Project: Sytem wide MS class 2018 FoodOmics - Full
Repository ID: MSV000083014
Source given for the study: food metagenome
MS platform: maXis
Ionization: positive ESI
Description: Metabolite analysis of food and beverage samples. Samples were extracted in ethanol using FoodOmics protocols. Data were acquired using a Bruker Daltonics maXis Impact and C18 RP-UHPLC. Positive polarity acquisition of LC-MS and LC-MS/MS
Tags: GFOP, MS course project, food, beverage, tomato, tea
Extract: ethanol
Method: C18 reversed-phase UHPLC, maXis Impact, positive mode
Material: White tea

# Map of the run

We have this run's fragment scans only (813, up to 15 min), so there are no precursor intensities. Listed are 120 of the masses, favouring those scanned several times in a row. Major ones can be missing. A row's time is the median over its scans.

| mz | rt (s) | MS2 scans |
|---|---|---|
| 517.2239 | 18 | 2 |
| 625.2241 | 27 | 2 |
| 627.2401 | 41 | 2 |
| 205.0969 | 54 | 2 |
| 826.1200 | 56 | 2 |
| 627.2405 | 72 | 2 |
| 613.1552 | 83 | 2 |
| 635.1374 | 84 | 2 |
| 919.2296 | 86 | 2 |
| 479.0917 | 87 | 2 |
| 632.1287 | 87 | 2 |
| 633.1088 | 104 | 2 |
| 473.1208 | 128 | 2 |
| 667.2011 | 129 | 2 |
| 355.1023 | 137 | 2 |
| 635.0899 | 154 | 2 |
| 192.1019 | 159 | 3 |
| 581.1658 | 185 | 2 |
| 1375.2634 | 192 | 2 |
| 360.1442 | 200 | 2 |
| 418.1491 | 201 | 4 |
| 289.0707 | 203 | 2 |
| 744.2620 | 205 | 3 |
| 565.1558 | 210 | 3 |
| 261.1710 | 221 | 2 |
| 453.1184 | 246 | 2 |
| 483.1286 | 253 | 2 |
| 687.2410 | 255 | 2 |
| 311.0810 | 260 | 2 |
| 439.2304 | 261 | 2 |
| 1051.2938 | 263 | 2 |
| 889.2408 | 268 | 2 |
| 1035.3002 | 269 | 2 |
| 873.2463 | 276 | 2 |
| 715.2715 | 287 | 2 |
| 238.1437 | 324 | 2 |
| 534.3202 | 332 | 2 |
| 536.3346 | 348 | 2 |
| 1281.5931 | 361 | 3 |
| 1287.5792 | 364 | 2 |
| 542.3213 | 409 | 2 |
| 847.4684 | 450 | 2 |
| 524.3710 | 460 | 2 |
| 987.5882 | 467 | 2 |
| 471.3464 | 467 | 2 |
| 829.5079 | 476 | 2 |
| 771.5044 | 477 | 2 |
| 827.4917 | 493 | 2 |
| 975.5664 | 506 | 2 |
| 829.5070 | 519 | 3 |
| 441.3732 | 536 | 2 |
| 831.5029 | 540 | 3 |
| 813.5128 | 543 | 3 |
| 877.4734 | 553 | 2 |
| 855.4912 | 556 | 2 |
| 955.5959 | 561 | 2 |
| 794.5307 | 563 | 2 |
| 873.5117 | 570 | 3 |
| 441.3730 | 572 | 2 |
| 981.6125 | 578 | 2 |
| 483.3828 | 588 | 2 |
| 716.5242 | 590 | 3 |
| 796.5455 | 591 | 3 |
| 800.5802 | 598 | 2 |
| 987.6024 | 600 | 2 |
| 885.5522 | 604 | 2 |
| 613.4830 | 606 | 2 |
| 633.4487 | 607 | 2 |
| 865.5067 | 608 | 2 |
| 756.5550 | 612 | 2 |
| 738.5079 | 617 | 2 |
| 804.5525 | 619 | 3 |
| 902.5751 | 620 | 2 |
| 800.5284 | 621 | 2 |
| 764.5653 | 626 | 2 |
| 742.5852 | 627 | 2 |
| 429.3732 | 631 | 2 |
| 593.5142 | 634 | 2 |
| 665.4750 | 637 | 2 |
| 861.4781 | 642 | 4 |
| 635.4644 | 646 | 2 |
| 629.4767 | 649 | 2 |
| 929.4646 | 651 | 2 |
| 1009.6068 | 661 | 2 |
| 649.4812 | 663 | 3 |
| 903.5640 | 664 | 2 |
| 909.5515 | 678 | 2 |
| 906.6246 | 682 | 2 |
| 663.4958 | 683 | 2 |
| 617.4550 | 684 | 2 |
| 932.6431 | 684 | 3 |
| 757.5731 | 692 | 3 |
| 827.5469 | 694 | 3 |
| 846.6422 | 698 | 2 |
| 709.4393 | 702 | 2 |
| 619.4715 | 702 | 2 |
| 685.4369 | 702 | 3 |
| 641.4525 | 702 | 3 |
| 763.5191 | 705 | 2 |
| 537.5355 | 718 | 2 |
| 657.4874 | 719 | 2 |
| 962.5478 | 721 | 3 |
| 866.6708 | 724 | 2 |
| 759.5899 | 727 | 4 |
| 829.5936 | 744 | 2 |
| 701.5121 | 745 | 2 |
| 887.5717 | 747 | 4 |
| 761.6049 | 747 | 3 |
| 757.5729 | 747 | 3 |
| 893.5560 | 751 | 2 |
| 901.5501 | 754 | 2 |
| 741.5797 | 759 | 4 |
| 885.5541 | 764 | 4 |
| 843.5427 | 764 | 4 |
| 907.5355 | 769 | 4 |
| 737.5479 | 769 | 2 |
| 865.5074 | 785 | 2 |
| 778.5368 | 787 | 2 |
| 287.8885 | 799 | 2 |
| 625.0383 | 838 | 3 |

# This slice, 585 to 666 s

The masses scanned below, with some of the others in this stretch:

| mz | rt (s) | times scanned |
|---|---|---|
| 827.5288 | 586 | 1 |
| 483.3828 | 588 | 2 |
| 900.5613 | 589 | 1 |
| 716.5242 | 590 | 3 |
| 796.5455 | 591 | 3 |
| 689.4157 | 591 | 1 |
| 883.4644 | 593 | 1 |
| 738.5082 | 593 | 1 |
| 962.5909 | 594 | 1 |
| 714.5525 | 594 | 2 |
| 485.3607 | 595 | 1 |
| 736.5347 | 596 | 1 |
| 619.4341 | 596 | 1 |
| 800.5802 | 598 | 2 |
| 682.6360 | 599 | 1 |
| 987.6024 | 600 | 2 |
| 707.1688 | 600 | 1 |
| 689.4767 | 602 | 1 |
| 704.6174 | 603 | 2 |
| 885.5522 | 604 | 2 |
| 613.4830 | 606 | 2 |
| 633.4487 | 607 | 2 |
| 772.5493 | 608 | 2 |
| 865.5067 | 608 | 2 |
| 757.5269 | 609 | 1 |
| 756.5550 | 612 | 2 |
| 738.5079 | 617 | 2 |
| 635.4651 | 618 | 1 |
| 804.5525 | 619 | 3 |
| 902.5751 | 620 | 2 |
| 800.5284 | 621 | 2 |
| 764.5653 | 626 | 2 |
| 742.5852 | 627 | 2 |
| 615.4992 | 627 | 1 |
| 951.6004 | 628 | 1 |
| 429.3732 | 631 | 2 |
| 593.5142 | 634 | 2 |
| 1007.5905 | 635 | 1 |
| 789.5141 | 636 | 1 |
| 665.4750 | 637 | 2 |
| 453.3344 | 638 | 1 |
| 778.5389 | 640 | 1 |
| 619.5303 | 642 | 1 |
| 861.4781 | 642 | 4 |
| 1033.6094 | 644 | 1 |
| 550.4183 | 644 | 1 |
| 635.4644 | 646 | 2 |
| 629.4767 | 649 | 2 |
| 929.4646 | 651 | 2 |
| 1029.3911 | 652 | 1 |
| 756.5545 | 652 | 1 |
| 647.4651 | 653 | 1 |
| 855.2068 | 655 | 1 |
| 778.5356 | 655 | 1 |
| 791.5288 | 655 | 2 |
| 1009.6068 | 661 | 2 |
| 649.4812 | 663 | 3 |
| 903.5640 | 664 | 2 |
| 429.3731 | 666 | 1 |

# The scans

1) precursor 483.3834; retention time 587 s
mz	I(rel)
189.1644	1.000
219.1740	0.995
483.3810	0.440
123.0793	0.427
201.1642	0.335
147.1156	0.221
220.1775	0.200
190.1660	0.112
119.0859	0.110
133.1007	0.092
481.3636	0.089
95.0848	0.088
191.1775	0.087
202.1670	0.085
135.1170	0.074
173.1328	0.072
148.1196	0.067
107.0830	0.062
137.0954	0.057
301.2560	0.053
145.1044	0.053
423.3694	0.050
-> Ion C32H51O3+, likely [M+H]+ of C32H50O3; structure open. (p = 0.79).
Peak formulas, by exact mass:
  95.0848: C7H11+
  119.0859: C9H11+
  123.0793: C8H11O+
  133.1007: C10H13+
  135.1170: C10H15+
  137.0954: C9H13O+
  173.1328: C13H17+
  189.1644: C14H21+
  201.1642: C15H21+
  219.1740: C15H23O+
  483.3810: C32H51O3+ (precursor)

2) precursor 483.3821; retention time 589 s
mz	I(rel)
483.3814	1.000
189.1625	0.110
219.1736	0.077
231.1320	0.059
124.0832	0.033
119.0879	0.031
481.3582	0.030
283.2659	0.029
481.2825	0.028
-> The ion is C32H51O3+. This scan alone may not settle the call.

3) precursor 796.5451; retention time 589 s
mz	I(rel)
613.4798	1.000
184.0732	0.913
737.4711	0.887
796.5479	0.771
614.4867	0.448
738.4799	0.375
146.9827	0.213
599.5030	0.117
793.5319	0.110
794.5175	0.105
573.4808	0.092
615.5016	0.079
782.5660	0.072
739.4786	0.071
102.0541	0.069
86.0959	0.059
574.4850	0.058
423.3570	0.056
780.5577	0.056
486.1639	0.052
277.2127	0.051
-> Tentative composition C42H80NNaO9P+. (p = 0.64).
Peak formulas, by exact mass:
  86.0959: C5H12N+
  102.0541: C4H8NO2+
  277.2127: C16H30NaO2+
  737.4711: C39H71NaO9P+ (loss of C3H9N)
  738.4799: C39H72NaO9P+•
  796.5479: C42H80NNaO9P+ (precursor)

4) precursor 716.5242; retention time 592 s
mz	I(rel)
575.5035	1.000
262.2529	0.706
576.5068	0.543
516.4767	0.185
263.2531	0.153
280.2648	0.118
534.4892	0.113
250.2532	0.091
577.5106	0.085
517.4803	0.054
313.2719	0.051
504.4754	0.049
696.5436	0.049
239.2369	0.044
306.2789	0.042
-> [M+H]+ of PE 34:2, C39H74NO8P (rule-based lipid annotation).
Peak formulas, by exact mass:
  239.2369: C16H31O+
  250.2532: C17H32N+
  262.2529: C18H32N+
  306.2789: C20H36NO+
  313.2719: C19H37O3+
  504.4754: C33H62NO2+
  516.4767: C34H62NO2+
  534.4892: C34H64NO3+ (loss of C5H11O5P)
  575.5035: C37H67O4+ (loss of C2H8NO4P)

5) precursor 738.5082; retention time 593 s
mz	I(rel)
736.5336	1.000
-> Appears at about the same time as scan 4, and together they fit one molecule, C39H74NO8P, as [M+H]+ there and [M+Na]+ here. The ion is then C39H74NNaO8P+.

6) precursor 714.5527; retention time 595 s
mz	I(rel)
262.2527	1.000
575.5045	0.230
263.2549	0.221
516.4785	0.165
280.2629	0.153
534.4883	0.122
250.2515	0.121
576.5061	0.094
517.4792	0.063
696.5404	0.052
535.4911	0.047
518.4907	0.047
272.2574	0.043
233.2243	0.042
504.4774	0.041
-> A weak lead: HexCer 34:2;O3, C40H75NO9, [M+H]+. (p = 0.52).
Peak formulas, by exact mass:
  250.2515: C17H32N+
  262.2527: C18H32N+
  272.2574: C16H34NO2+
  280.2629: C18H34NO+
  504.4774: C33H62NO2+
  516.4785: C34H62NO2+ (loss of C6H14O7)
  518.4907: C34H64NO2+ (loss of C6H12O7)
  534.4883: C34H64NO3+ (loss of C6H12O6)
  575.5045: C37H67O4+ (loss of C3H9NO5)
  696.5404: C40H74NO8+ (loss of H2O)

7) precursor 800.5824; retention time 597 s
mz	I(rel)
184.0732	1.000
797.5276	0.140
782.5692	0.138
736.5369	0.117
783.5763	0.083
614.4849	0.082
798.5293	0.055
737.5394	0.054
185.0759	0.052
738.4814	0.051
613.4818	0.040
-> Likely the lipid PC 36:3;O (C44H82NO9P, [M+H]+). (p = 0.82).
Peak formulas, by exact mass:
  184.0732: C5H15NO4P+
  782.5692: C44H81NO8P+ (loss of H2O)

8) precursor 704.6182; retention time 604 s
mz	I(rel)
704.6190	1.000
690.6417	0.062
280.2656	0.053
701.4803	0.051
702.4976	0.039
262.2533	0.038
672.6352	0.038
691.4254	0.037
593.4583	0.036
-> The ion is C42H83NNaO5+. This ion alone may not settle the call.

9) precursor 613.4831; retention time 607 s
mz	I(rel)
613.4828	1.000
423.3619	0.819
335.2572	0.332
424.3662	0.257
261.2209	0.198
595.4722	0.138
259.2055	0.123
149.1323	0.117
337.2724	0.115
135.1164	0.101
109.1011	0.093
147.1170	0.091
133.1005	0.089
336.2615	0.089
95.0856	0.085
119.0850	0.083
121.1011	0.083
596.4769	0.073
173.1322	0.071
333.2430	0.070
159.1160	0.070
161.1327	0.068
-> Ion C39H65O5+, likely [M+H]+ of C39H64O5; structure open. (p = 0.95).
Peak formulas, by exact mass:
  95.0856: C7H11+
  109.1011: C8H13+
  119.0850: C9H11+
  121.1011: C9H13+
  133.1005: C10H13+
  135.1164: C10H15+
  147.1170: C11H15+
  149.1323: C11H17+
  159.1160: C12H15+
  161.1327: C12H17+
  173.1322: C13H17+
  259.2055: C18H27O+
  261.2209: C18H29O+
  333.2430: C21H33O3+
  335.2572: C21H35O3+
  337.2724: C21H37O3+
  423.3619: C30H47O+ (loss of C9H18O4)
  595.4722: C39H63O4+ (loss of H2O)
  613.4828: C39H65O5+ (precursor)

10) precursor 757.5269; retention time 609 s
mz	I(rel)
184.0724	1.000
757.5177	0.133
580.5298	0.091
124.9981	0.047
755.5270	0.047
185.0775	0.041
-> A weak lead: SM 39:9;O2, C44H73N2O6P, [M+H]+. (p = 0.58).
Peak formulas, by exact mass:
  124.9981: C4HN2O3+
  184.0724: C5H15NO4P+
  757.5177: C44H74N2O6P+ (precursor)

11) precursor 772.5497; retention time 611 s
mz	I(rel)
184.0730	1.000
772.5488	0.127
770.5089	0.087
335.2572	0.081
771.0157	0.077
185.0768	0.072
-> [M+H]+ of PC 34:3;O, C42H78NO9P. (p = 0.93).
Peak formulas, by exact mass:
  184.0730: C5H15NO4P+
  335.2572: C21H35O3+
  772.5488: C42H79NO9P+ (precursor)

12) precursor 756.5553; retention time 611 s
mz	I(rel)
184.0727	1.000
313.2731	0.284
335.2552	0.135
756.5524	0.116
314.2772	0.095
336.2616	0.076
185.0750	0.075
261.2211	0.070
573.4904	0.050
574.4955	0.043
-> [M+H]+ of PC 34:3, C42H78NO8P (rule-based lipid annotation). Only the total of carbons and double bonds is known.
Peak formulas, by exact mass:
  184.0727: C5H15NO4P+
  261.2211: C18H29O+
  313.2731: C19H37O3+
  756.5524: C42H79NO8P+ (precursor)

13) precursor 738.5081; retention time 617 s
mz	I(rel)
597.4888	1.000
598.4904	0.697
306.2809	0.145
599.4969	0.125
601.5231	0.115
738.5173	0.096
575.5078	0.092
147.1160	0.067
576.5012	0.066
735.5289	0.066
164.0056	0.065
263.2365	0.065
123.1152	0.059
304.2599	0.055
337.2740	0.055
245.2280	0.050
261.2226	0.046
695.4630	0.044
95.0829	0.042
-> PE 36:5, C41H72NO8P, [M+H]+; phosphatidylethanolamine by its class-specific fragments.
Peak formulas, by exact mass:
  147.1160: C11H15+
  263.2365: C18H31O+
  337.2740: C21H37O3+
  597.4888: C39H65O4+ (loss of C2H8NO4P)
  695.4630: C39H68O8P+ (loss of C2H5N)

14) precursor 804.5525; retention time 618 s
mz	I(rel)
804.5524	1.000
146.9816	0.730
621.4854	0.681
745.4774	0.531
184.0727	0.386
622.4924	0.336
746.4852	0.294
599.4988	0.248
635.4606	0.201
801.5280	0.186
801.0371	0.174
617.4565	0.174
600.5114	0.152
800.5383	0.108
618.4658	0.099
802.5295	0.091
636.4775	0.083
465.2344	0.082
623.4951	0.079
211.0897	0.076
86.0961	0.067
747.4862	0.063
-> Ion C44H80NNaO8P+, likely [M+Na]+ of C44H80NO8P; structure open. (p = 0.80). Likely class: Glycerophospholipids.
Peak formulas, by exact mass:
  86.0961: C5H12N+
  146.9816: C2H5NaO4P+
  599.4988: C37H68NaO4+
  617.4565: C41H61O4+
  618.4658: C37H65NO4P+ (loss of C7H15NaO4)
  745.4774: C41H71NaO8P+ (loss of C3H9N)
  746.4852: C41H72NaO8P+•
  804.5524: C44H80NNaO8P+ (precursor)

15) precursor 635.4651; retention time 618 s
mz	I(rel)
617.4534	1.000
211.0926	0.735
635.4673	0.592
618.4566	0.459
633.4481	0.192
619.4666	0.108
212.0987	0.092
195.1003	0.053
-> Tentative composition C39H64NaO5+.
Peak formulas, by exact mass:
  195.1003: C11H15O3+
  211.0926: C9H16NaO4+
  617.4534: C39H62NaO4+ (loss of H2O)
  635.4673: C39H64NaO5+ (precursor)

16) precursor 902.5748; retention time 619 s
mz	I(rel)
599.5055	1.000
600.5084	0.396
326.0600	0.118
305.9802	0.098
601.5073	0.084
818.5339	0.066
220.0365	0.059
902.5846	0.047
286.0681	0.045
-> Ion C47H85NO13P+, likely [M+H]+ of C47H84NO13P; structure open. (p = 0.96).
Structure candidates for C47H84NO13P [M+H]+, most likely first:
  CCCCCC=CCC=CCCCCCCCC(=O)OCC(COP(=O)(O)OCCNCC1(O)OCC(O)C(O)C1O)OC(=O)CCCCCCCC=CCC=CCCCCC (in silico): 0.22
  other: 0.78
Peak formulas, by exact mass:
  220.0365: C7H11NO5P+
  286.0681: C8H17NO8P+
  599.5055: C39H67O4+
  818.5339: C46H77NO9P+
  902.5846: C47H85NO13P+ (precursor)

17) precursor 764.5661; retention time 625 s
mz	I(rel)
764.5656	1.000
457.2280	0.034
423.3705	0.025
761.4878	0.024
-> [M+Na]+ of HexCer 36:2;O3, C42H79NO9. This ion alone may not settle the call. (p = 0.92)

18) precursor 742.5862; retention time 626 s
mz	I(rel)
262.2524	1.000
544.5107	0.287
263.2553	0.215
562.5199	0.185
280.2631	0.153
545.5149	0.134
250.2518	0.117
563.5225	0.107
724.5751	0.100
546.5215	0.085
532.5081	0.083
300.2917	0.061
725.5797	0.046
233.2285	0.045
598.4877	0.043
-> Appears at about the same time as scan 17, and the two masses fit one molecule, C42H79NO9, as [M+Na]+ there and [M+H]+ here. So this ion is probably C42H80NO9+.
Peak formulas, by exact mass:
  250.2518: C17H32N+
  262.2524: C18H32N+
  280.2631: C18H34NO+
  532.5081: C35H66NO2+
  544.5107: C36H66NO2+ (loss of C6H14O7)
  546.5215: C36H68NO2+ (loss of C6H12O7)
  562.5199: C36H68NO3+ (loss of C6H12O6)

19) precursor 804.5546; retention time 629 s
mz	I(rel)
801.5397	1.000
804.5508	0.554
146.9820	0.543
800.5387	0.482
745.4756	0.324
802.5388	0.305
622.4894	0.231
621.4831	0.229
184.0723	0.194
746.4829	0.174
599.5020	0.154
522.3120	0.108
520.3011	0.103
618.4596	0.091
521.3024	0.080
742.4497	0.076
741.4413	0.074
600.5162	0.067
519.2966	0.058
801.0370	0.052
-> The ion is C44H80NNaO8P+. (p = 0.96).
Peak formulas, by exact mass:
  146.9820: C2H5NaO4P+
  521.3024: C29H46O6P+
  522.3120: C29H47O6P+•
  618.4596: C35H66NNaO4P+ (loss of C9H14O4)
  622.4894: C35H70NNaO4P+ (loss of C9H10O4)
  745.4756: C41H71NaO8P+ (loss of C3H9N)
  746.4829: C41H72NaO8P+•
  804.5508: C44H80NNaO8P+ (precursor)

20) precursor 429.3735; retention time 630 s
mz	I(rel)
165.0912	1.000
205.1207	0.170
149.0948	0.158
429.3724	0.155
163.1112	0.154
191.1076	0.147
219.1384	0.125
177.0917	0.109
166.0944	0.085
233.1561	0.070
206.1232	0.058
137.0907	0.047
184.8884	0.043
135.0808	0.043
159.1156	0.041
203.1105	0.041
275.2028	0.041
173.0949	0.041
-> The ion is C29H49O2+. (p = 0.92). Likely class: Prenol lipids. This scan alone may not settle the call.
Peak formulas, by exact mass:
  135.0808: C9H11O+
  159.1156: C12H15+
  163.1112: C11H15O+
  165.0912: C10H13O2+
  173.0949: C12H13O+
  177.0917: C11H13O2+
  219.1384: C14H19O2+
  429.3724: C29H49O2+ (precursor)

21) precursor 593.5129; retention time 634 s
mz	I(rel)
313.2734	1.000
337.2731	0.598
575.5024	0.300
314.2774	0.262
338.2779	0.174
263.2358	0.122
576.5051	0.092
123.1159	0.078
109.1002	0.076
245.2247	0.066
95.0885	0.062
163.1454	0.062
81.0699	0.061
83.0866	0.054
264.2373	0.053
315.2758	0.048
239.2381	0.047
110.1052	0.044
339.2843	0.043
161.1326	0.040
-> Tentative composition C37H69O5+.
Peak formulas, by exact mass:
  81.0699: C6H9+
  109.1002: C8H13+
  123.1159: C9H15+
  161.1326: C12H17+
  245.2247: C18H29+
  263.2358: C18H31O+
  313.2734: C19H37O3+
  337.2731: C21H37O3+
  575.5024: C37H67O4+ (loss of H2O)

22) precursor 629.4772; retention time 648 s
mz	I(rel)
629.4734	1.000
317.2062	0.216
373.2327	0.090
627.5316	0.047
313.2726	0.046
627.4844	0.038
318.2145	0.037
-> Tentative composition C37H66NaO6+. This scan alone may not settle the call.

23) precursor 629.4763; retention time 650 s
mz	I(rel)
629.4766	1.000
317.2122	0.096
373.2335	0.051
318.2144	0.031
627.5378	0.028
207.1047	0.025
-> Tentative composition C37H66NaO6+.
Peak formulas, by exact mass:
  317.2122: C20H29O3+
  373.2335: C21H34NaO4+
  629.4766: C37H66NaO6+ (precursor)

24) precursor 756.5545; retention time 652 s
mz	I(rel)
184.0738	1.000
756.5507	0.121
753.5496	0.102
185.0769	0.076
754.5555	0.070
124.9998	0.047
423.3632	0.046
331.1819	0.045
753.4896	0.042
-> [M+H]+ of PC 34:3, C42H78NO8P (rule-based lipid annotation). Only the total of carbons and double bonds is known.
Peak formulas, by exact mass:
  124.9998: C2H6O4P+
  184.0738: C5H15NO4P+
  756.5507: C42H79NO8P+ (precursor)

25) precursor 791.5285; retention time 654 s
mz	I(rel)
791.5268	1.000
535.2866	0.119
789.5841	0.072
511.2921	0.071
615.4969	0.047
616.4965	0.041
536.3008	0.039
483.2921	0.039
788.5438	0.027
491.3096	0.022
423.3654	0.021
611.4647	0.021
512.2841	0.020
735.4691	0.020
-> Precursor loses C6H8O6 to 615.4969, C6H12O6 to 611.4647.

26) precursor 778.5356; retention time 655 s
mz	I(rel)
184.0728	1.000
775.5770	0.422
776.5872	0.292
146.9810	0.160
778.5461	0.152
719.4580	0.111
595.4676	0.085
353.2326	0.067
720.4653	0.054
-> Comes out with scan 24, and together they fit one molecule, C42H78NO8P, as [M+H]+ there and [M+Na]+ here. The ion is then C42H78NNaO8P+.
Peak formulas, by exact mass:
  146.9810: C2H5NaO4P+
  353.2326: C20H33O5+
  719.4580: C39H69NaO8P+ (loss of C3H9N)

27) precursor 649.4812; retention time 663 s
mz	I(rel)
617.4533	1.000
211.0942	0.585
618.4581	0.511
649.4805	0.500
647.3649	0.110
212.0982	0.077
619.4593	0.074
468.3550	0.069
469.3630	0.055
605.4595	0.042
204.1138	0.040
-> Ion C40H66NaO5+, likely [M+Na]+ of C40H66O5; structure open. (p = 0.89). Likely class: Prenol lipids.
Peak formulas, by exact mass:
  211.0942: C9H16NaO4+
  469.3630: C29H50NaO3+ (loss of C11H16O2)
  617.4533: C39H62NaO4+ (loss of CH4O)
  618.4581: C39H63NaO4+•
  649.4805: C40H66NaO5+ (precursor)

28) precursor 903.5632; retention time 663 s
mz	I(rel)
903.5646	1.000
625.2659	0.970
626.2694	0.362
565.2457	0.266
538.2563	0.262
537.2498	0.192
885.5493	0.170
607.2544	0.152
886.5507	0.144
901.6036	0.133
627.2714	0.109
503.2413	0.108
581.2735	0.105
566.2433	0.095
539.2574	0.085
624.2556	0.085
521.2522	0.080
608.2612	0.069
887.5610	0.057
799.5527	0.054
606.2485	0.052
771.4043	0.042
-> Tentative composition C55H75N4O7+. This spectrum alone may not be enough to confirm it. (p = 0.68).
Structure candidates for C55H74N4O7 [M+H]+, most likely first:
  C=Cc1c(C)c2cc3nc(c4c5nc(cc6[nH]c(cc1[nH]2)c(C)c6CC)C(C)=C5C(=O)OC4(O)C(=O)OC)C(CCC(=O)OCC=C(C)CCCC(C)CCCC(C)CCCC(C)C)C3C: 0.11
  other: 0.89
Peak formulas, by exact mass:
  537.2498: C32H33N4O4+
  565.2457: C33H33N4O5+
  581.2735: C34H37N4O5+
  606.2485: C37H36NO7+
  607.2544: C35H35N4O6+
  608.2612: C37H38NO7+
  625.2659: C35H37N4O7+
  885.5493: C55H73N4O6+ (loss of H2O)
  903.5646: C55H75N4O7+ (precursor)

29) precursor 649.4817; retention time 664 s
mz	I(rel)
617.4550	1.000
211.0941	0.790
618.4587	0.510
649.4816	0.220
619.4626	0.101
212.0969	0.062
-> Ion C40H66NaO5+, likely [M+Na]+ of C40H66O5; structure open. (p = 0.89).
Peak formulas, by exact mass:
  211.0941: C9H16NaO4+
  617.4550: C39H62NaO4+ (loss of CH4O)
  618.4587: C39H63NaO4+•
  649.4816: C40H66NaO5+ (precursor)

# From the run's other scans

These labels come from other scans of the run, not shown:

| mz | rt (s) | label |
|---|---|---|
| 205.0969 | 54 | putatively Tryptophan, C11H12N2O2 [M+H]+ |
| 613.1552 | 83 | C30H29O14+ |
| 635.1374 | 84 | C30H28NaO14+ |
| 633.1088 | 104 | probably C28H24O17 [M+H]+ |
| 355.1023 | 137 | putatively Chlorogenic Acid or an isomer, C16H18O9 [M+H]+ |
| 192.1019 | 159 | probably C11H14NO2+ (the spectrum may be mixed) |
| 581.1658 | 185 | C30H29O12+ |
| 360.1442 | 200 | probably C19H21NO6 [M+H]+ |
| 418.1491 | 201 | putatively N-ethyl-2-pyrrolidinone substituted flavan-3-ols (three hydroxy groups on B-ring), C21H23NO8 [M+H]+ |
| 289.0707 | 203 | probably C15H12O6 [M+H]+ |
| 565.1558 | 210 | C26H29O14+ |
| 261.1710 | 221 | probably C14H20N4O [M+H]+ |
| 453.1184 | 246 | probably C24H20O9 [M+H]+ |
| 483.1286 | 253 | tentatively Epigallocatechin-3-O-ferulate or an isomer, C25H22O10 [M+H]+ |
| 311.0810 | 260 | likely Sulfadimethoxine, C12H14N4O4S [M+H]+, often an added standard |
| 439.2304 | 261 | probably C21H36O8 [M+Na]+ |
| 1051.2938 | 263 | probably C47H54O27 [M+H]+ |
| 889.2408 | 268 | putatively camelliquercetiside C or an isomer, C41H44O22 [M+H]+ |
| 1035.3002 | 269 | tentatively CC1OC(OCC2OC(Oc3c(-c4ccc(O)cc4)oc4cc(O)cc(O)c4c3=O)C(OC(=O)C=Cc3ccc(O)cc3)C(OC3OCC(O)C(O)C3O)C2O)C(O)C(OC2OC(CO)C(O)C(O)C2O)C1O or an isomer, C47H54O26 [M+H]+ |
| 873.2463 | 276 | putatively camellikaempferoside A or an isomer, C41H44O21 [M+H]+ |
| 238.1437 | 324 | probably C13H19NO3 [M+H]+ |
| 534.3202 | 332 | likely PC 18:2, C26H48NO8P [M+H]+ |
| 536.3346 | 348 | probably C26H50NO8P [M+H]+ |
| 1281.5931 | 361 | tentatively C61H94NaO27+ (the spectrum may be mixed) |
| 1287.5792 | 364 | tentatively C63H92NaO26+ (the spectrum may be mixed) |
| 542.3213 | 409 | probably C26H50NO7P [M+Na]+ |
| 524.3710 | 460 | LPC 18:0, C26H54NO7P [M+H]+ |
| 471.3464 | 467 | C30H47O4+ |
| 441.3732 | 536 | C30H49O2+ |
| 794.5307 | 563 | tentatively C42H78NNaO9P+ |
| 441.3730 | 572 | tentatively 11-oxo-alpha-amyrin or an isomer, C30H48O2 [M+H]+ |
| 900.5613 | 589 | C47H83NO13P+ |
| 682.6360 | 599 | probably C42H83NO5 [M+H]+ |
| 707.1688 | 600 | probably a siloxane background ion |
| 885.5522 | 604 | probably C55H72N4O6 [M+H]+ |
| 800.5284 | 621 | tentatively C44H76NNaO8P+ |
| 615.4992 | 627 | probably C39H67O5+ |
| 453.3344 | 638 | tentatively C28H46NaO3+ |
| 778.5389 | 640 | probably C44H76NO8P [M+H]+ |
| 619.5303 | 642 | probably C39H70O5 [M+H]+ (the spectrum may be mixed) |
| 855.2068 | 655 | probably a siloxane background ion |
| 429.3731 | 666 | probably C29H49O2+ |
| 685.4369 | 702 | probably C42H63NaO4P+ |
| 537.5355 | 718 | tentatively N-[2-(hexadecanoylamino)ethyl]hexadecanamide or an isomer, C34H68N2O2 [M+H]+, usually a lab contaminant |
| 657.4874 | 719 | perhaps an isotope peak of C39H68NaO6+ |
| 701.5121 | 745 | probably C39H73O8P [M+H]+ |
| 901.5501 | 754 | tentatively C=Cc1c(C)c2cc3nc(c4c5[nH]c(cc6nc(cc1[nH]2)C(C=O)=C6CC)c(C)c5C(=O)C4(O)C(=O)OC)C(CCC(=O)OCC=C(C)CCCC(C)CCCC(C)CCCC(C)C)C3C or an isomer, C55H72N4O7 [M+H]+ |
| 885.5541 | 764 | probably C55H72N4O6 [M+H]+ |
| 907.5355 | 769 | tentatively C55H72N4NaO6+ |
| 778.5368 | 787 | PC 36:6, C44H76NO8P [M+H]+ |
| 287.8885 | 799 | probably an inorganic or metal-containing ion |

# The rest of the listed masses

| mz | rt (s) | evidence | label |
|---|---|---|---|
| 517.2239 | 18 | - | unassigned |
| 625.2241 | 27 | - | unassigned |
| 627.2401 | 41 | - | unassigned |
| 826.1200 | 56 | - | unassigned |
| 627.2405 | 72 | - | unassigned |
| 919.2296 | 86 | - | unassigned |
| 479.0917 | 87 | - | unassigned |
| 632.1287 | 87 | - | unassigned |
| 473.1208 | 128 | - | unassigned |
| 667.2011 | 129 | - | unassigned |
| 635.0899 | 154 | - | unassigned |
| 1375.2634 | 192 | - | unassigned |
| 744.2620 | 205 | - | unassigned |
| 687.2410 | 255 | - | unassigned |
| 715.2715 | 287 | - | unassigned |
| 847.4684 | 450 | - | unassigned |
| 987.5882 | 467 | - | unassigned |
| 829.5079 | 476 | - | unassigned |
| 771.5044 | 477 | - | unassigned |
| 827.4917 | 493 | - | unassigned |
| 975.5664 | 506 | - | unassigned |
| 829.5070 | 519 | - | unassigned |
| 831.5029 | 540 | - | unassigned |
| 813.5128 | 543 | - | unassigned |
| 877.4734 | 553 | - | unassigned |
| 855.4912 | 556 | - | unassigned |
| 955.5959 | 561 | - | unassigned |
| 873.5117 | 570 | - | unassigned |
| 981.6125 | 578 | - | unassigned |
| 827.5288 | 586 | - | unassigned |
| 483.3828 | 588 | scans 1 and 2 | probably C32H50O3 [M+H]+ |
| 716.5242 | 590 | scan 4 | PE 34:2, C39H74NO8P [M+H]+ |
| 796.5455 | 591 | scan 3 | tentatively C42H80NNaO9P+ |
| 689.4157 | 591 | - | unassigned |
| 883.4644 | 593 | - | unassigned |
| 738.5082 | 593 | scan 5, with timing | probably [M+Na]+ of the molecule that gives 716.5242 (PE 34:2) |
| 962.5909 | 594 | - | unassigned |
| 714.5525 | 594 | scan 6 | tentatively HexCer 34:2;O3, C40H75NO9 [M+H]+ |
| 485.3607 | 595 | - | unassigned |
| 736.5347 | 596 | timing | probably [M+Na]+ of the molecule that gives 714.5525 (tentatively HexCer 34:2;O3) |
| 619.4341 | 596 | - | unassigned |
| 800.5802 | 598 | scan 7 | likely PC 36:3;O, C44H82NO9P [M+H]+ |
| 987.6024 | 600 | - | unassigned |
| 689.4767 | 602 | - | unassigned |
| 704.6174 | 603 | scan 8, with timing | probably [M+Na]+ of the molecule that gives 682.6360 (C42H83NO5) |
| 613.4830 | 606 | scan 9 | probably C39H64O5 [M+H]+ |
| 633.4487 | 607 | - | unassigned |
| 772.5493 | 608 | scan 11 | PC 34:3;O, C42H78NO9P [M+H]+ |
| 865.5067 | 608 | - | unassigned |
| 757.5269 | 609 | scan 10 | tentatively SM 39:9;O2, C44H73N2O6P [M+H]+ |
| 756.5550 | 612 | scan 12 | PC 34:3, C42H78NO8P [M+H]+ |
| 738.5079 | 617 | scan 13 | PE 36:5, C41H72NO8P [M+H]+ |
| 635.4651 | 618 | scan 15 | tentatively C39H64NaO5+ |
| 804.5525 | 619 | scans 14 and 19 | probably C44H80NO8P [M+Na]+ |
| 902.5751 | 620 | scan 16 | probably C47H84NO13P [M+H]+ |
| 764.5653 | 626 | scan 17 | likely HexCer 36:2;O3, C42H79NO9 [M+Na]+ |
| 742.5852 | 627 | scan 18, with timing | probably [M+H]+ of the molecule that gives 764.5653 (likely HexCer 36:2;O3) |
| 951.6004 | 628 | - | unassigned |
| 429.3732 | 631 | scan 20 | probably C29H49O2+ |
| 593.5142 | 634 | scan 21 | tentatively C37H69O5+ |
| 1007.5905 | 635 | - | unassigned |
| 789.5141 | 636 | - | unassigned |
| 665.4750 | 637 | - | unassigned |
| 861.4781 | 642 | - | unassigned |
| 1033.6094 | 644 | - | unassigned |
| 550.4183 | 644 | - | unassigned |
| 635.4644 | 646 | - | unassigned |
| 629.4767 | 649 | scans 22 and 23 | tentatively C37H66NaO6+ |
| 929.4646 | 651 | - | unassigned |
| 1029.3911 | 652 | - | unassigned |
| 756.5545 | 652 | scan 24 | PC 34:3, C42H78NO8P [M+H]+ |
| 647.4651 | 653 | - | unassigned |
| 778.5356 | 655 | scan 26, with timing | probably [M+Na]+ of the molecule that gives 756.5545 (PC 34:3) |
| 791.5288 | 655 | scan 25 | unassigned |
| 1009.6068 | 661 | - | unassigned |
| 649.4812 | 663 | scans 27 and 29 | probably C40H66O5 [M+Na]+ |
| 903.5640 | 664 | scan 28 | tentatively C55H75N4O7+ |
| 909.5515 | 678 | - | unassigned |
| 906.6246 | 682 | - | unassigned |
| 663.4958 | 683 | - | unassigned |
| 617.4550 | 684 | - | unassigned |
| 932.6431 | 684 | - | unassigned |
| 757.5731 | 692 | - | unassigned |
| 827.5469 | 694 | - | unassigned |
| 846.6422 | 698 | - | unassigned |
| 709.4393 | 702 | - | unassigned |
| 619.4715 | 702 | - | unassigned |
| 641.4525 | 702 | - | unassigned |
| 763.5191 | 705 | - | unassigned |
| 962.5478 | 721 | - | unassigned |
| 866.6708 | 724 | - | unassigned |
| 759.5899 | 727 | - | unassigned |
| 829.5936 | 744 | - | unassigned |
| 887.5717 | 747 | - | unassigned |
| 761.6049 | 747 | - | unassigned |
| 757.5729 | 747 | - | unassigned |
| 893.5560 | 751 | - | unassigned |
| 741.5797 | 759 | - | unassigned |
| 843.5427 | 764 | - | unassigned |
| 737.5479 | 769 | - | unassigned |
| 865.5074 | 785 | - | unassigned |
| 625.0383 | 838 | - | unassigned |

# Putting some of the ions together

- At 590 s, 2 masses probably come from one molecule, PE 34:2 (C39H74NO8P): 716.5242 [M+H]+ and 738.5082 [M+Na]+.
- At 594 s, 2 masses probably come from one molecule, tentatively HexCer 34:2;O3 (C40H75NO9): 714.5525 [M+H]+ and 736.5347 [M+Na]+.
- At 599 s, 2 masses probably come from one molecule, C42H83NO5: 682.6360 [M+H]+ and 704.6174 [M+Na]+.
- At 626 s, 2 masses probably come from one molecule, likely HexCer 36:2;O3 (C42H79NO9): 764.5653 [M+Na]+ and 742.5852 [M+H]+.
- At 652 s, 2 masses probably come from one molecule, PC 34:3 (C42H78NO8P): 756.5545 [M+H]+ and 778.5356 [M+Na]+.